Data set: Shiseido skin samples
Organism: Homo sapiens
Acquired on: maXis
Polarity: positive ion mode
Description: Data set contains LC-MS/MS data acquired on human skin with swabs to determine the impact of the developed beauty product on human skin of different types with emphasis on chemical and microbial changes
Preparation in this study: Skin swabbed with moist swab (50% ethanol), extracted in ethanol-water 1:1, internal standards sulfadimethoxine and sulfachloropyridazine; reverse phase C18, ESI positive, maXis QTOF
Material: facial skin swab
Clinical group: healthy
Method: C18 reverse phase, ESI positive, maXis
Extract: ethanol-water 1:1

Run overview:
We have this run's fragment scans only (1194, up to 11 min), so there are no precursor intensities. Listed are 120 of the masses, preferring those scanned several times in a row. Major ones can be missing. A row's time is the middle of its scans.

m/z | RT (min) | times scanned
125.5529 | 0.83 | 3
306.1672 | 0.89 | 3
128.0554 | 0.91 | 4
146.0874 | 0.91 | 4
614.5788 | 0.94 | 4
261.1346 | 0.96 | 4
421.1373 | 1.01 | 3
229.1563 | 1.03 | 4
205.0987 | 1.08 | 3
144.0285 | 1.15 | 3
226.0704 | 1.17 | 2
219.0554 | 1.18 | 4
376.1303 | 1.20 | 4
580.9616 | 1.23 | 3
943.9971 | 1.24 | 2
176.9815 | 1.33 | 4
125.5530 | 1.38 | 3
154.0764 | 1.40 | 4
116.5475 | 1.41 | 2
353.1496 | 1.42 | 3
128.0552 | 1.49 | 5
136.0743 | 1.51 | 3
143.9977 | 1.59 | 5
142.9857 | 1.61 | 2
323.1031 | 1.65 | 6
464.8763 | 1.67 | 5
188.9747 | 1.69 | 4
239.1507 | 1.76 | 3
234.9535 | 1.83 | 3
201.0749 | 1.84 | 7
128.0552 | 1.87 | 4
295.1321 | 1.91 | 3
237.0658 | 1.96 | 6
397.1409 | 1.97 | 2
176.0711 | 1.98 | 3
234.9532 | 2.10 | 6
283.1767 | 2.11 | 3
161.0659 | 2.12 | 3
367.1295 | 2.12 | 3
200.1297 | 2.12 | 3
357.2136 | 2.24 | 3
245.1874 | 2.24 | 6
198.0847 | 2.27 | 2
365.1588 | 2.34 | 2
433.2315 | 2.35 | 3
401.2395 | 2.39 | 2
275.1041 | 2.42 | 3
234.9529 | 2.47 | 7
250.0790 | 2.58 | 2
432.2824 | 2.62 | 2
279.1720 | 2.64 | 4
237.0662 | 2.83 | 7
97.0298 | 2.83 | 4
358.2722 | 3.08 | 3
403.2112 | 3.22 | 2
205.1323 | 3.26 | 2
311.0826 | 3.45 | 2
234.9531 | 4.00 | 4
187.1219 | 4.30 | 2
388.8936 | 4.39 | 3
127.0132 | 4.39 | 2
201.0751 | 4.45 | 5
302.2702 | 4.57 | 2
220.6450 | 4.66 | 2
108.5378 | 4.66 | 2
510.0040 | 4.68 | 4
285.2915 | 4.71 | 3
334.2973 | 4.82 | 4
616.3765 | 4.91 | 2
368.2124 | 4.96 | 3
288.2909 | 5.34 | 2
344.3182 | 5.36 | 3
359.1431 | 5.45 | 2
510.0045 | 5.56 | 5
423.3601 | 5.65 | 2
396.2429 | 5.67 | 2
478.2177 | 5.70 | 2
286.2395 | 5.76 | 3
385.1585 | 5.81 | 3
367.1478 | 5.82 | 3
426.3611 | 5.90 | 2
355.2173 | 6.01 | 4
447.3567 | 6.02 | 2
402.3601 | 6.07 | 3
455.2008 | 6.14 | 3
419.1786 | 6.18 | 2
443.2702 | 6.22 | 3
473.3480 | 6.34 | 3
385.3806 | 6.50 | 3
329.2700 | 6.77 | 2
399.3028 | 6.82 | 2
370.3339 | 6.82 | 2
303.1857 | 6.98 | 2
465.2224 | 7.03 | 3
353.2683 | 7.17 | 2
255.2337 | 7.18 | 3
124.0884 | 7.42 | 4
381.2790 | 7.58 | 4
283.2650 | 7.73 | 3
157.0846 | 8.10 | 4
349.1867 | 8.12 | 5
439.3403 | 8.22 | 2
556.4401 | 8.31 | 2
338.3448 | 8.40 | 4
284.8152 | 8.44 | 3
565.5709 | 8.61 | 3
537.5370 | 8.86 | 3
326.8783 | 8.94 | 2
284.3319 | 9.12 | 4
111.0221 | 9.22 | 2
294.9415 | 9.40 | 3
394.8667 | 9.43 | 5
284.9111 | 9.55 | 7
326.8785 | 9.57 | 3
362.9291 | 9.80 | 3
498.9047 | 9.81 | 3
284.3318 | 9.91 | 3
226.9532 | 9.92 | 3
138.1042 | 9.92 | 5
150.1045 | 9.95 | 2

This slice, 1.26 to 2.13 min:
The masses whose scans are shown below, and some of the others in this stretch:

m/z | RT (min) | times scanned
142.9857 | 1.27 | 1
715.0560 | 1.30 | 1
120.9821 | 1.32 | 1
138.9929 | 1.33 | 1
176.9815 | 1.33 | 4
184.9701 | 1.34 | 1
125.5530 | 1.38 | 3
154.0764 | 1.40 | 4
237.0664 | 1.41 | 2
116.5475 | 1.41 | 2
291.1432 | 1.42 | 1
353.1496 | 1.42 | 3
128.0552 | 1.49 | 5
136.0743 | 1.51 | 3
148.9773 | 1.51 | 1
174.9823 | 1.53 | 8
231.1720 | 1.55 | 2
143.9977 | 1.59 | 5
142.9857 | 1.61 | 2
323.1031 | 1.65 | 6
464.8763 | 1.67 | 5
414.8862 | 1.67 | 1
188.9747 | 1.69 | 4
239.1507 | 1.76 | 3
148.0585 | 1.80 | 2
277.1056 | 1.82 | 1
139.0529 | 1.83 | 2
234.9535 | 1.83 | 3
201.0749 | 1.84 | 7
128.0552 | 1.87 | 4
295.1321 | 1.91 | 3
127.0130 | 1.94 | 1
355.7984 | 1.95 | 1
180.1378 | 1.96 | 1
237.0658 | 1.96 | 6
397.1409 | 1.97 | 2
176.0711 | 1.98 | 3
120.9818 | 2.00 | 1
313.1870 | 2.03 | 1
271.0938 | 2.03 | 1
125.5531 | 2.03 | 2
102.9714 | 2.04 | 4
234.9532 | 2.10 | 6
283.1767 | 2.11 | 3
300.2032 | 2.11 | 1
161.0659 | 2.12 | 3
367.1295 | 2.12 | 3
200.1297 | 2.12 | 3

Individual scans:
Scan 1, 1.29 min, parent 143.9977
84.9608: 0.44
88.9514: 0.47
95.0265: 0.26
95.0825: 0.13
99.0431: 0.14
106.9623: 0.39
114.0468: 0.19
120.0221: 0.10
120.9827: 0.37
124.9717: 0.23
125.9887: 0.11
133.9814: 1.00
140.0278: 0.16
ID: Likely inorganic or metal-containing ion.

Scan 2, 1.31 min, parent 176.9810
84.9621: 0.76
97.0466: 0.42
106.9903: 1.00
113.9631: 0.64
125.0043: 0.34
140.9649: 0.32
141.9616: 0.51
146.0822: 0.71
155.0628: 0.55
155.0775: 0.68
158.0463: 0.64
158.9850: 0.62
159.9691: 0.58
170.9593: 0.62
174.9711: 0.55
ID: Likely inorganic or metal-containing ion. A better scan would help confirm this.

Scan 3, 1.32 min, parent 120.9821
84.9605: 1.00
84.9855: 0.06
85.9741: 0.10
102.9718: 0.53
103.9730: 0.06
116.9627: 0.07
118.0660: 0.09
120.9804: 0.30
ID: Mass differences fit H2O to 102.9718, 2 H2O to 84.9605. Formula: undetermined. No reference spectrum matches.

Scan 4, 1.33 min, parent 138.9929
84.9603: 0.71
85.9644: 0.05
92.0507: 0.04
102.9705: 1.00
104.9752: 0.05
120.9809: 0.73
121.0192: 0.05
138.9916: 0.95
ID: Probably not a sample metabolite as such: calcium adduct ion, CaCH7O5+.

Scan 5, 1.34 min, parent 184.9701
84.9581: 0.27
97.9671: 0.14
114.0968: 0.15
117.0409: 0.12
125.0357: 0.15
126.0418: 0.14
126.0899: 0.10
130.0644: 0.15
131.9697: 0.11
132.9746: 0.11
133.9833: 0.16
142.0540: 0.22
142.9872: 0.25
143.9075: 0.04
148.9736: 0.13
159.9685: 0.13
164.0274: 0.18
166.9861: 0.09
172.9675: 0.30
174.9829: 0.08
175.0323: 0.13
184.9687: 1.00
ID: Likely inorganic or metal-containing ion. A better scan would help confirm this.

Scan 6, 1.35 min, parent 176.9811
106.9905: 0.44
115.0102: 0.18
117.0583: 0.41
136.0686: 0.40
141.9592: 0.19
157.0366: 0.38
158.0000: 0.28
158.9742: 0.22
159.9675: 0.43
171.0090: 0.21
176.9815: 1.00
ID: Likely inorganic or metal-containing ion. A better scan would help confirm this.

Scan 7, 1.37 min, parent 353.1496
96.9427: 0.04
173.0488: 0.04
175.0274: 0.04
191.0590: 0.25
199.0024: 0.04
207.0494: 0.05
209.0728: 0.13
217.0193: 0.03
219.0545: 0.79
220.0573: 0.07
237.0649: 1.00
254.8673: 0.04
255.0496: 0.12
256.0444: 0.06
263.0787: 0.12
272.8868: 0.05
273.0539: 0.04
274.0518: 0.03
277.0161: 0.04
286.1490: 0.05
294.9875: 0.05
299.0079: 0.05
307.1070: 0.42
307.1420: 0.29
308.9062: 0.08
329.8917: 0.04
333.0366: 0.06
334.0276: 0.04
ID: Ion formula probably C20H21N2O4+.
Peak formulas, by exact mass: 307.1420: C19H19N2O2+ | 307.1070: C18H15N2O3+ | 263.0787: C16H11N2O2+ | 237.0649: C14H9N2O2+ | 209.0728: C13H9N2O+ | 191.0590: C13H7N2+

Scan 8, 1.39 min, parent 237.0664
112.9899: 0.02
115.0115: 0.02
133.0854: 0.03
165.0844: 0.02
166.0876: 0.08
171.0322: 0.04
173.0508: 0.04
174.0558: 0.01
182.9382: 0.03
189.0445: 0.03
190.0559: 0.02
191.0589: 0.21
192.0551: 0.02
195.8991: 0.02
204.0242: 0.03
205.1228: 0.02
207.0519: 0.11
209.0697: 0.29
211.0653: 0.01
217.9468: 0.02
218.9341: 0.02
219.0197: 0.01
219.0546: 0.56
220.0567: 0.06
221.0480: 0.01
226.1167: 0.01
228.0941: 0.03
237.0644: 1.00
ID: Ion formula probably C14H9N2O2+. A better scan would help confirm this.
Peak formulas, by exact mass: 237.0644: precursor | 209.0697: C13H9N2O+ | 191.0589: C13H7N2+

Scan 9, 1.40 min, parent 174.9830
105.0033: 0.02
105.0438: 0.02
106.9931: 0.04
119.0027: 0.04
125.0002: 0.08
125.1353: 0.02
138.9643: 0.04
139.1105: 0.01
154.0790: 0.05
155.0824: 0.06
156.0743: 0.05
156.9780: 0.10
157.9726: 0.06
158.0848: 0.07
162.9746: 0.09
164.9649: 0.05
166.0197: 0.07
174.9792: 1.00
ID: Likely inorganic or metal-containing ion. A better scan would help confirm this.

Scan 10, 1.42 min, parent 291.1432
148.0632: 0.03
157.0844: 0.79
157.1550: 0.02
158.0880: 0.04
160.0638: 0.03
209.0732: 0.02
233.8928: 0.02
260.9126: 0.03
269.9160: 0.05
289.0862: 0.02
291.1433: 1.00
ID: Ion C11H24NaO7+, likely [M+Na]+ of C11H24O7; structure open. Likely class: Glycerolipids. This ion alone may not settle the call.

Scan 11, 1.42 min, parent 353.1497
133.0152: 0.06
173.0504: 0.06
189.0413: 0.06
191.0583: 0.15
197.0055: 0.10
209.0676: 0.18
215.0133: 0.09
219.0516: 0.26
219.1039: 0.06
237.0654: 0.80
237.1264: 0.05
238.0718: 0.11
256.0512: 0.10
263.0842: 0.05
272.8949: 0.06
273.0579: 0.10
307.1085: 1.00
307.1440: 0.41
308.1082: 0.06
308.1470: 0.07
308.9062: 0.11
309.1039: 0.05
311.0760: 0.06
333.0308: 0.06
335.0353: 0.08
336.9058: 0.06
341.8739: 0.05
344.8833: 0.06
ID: Likely metal adduct ion.

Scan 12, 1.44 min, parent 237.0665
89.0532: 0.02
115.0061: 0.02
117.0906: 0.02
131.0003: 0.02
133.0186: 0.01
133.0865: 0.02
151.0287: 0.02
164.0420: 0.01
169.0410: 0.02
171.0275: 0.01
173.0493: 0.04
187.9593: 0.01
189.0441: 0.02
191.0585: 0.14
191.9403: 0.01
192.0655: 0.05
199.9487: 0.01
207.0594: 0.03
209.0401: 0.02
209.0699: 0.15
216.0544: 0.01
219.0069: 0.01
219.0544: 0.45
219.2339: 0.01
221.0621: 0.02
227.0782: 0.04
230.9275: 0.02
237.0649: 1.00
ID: Ion formula probably C14H9N2O2+. A better scan would help confirm this.
Peak formulas, by exact mass: 237.0649: precursor | 209.0699: C13H9N2O+ | 191.0585: C13H7N2+

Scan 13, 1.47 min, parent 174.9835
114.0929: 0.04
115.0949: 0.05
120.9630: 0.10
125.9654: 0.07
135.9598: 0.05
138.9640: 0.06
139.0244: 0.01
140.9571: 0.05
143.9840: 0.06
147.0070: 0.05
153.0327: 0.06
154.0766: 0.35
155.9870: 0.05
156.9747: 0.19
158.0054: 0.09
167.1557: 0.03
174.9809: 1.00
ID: Likely inorganic or metal-containing ion. A better scan would help confirm this.

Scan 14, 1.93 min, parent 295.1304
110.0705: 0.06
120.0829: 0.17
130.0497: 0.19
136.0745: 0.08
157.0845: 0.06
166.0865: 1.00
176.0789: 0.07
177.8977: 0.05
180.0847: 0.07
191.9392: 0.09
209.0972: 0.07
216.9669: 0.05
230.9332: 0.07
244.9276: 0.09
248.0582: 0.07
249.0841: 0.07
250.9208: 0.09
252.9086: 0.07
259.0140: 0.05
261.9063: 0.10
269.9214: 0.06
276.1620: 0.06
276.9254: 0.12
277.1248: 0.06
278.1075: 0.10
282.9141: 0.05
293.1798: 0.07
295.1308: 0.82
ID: [M+H]+ of C14H18N2O5; best candidate, uncertain: Glutamylphenylalanine, NC(CCC(=O)NC(Cc1ccccc1)C(=O)O)C(=O)O. Likely class: Carboxylic acids and derivatives.
Candidates for C14H18N2O5 [M+H]+, with the chance of each: Glutamylphenylalanine, NC(CCC(=O)NC(Cc1ccccc1)C(=O)O)C(=O)O: 58% | COC(=O)NCCC(=O)NC(Cc1ccccc1)C(=O)O: 5% | CC(=O)NC(CO)C(=O)NC(Cc1ccccc1)C(=O)O: 4% | something else: 33%
Peak formulas, by exact mass: 295.1308: precursor | 180.0847: C6H14NO5+ | 166.0865: C9H12NO2+ | 157.0845: C8H13O3+ | 136.0745: C8H10NO+ | 130.0497: C5H8NO3+

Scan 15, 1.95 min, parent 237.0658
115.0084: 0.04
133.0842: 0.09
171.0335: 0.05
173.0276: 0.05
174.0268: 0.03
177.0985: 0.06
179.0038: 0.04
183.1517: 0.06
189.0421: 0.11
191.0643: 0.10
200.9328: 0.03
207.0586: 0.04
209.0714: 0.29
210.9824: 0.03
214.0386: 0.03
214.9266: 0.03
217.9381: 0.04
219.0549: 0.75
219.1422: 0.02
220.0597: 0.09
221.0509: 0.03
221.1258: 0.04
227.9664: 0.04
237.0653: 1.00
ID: Likely metal adduct ion.

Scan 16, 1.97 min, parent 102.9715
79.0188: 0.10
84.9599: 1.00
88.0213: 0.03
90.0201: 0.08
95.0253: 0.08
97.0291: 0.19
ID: Likely inorganic or metal-containing ion. A better scan would help confirm this.

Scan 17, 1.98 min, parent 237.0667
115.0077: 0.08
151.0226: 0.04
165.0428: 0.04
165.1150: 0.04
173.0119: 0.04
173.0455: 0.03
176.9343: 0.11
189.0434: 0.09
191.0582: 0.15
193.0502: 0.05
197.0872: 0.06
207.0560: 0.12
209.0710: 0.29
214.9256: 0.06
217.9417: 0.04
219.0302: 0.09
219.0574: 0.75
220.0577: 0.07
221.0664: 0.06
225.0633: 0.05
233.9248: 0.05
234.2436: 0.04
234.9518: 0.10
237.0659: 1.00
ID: Ion formula probably C14H9N2O2+. A better scan would help confirm this.
Peak formulas, by exact mass: 237.0659: precursor | 209.0710: C13H9N2O+ | 207.0560: C13H7N2O+

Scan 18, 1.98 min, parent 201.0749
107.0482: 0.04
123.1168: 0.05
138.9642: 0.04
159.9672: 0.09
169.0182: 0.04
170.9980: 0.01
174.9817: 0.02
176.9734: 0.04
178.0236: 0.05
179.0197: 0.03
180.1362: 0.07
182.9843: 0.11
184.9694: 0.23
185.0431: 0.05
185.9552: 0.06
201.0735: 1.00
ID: Likely inorganic or metal-containing ion. A better scan would help confirm this.

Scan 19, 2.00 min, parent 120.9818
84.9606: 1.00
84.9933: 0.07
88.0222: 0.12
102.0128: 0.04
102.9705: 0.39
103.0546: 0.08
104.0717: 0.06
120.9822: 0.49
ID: Likely inorganic or metal-containing ion. A better scan would help confirm this.

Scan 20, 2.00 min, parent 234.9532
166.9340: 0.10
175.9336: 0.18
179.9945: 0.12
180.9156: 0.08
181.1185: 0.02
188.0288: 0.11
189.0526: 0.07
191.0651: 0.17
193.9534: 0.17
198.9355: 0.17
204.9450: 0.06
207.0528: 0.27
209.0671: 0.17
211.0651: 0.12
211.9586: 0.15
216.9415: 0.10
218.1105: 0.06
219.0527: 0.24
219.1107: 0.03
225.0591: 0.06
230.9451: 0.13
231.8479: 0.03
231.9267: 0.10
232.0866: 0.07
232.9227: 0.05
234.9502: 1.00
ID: Likely inorganic or metal-containing ion. A better scan would help confirm this.

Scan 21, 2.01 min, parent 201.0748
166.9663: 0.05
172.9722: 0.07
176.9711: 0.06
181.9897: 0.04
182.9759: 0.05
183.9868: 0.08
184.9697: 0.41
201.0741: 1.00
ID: Likely inorganic or metal-containing ion. A better scan would help confirm this.

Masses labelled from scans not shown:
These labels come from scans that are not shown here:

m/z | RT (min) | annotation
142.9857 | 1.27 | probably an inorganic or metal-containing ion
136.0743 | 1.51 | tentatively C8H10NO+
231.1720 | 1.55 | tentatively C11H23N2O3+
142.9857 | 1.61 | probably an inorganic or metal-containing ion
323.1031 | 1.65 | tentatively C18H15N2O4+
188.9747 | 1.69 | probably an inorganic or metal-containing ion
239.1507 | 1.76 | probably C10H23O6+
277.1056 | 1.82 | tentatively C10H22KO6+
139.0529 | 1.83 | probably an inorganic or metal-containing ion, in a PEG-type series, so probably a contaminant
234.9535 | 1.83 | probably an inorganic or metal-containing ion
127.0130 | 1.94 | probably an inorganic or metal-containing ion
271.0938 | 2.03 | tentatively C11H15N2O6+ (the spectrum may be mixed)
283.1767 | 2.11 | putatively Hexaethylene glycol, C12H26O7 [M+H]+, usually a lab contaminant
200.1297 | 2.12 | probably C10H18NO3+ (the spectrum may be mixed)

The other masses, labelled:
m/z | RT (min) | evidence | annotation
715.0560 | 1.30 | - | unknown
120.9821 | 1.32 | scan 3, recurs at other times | unknown (perhaps background, or a peak's tail)
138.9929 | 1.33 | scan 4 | probably a calcium adduct ion
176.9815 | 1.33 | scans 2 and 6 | probably an inorganic or metal-containing ion
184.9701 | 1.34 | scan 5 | probably an inorganic or metal-containing ion
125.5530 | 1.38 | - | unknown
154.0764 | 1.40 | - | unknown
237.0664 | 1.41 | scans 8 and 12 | tentatively C14H9N2O2+
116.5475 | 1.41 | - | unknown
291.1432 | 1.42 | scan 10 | probably C11H24O7 [M+Na]+
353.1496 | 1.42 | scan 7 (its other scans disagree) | tentatively C20H21N2O4+
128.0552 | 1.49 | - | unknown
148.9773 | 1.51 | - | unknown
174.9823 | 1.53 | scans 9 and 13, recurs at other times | probably an inorganic or metal-containing ion (perhaps background, or a peak's tail)
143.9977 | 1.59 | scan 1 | probably an inorganic or metal-containing ion
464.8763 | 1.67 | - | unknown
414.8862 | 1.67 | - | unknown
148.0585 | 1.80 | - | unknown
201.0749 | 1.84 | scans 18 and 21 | probably an inorganic or metal-containing ion
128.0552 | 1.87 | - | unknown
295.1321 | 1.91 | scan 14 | tentatively Glutamylphenylalanine, C14H18N2O5 [M+H]+
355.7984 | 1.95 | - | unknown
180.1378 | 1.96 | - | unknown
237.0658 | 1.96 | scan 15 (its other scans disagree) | probably a metal adduct ion
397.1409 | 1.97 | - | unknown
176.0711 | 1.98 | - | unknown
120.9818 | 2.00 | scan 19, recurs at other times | probably an inorganic or metal-containing ion (perhaps background, or a peak's tail)
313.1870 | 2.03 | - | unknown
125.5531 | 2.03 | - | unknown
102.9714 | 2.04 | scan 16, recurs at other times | probably an inorganic or metal-containing ion (perhaps background, or a peak's tail)
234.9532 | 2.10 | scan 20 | probably an inorganic or metal-containing ion
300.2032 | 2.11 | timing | probably [M+NH4]+ of the molecule that gives 283.1767 (putatively Hexaethylene glycol), usually a lab contaminant
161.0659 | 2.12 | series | probably an ethoxylated polymer, in a series with steps of C2H4O
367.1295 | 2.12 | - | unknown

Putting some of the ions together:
- At 2.11 min, 2 masses probably come from one molecule, putatively Hexaethylene glycol (C12H26O7), usually a lab contaminant: 283.1767 [M+H]+ and 300.2032 [M+NH4]+.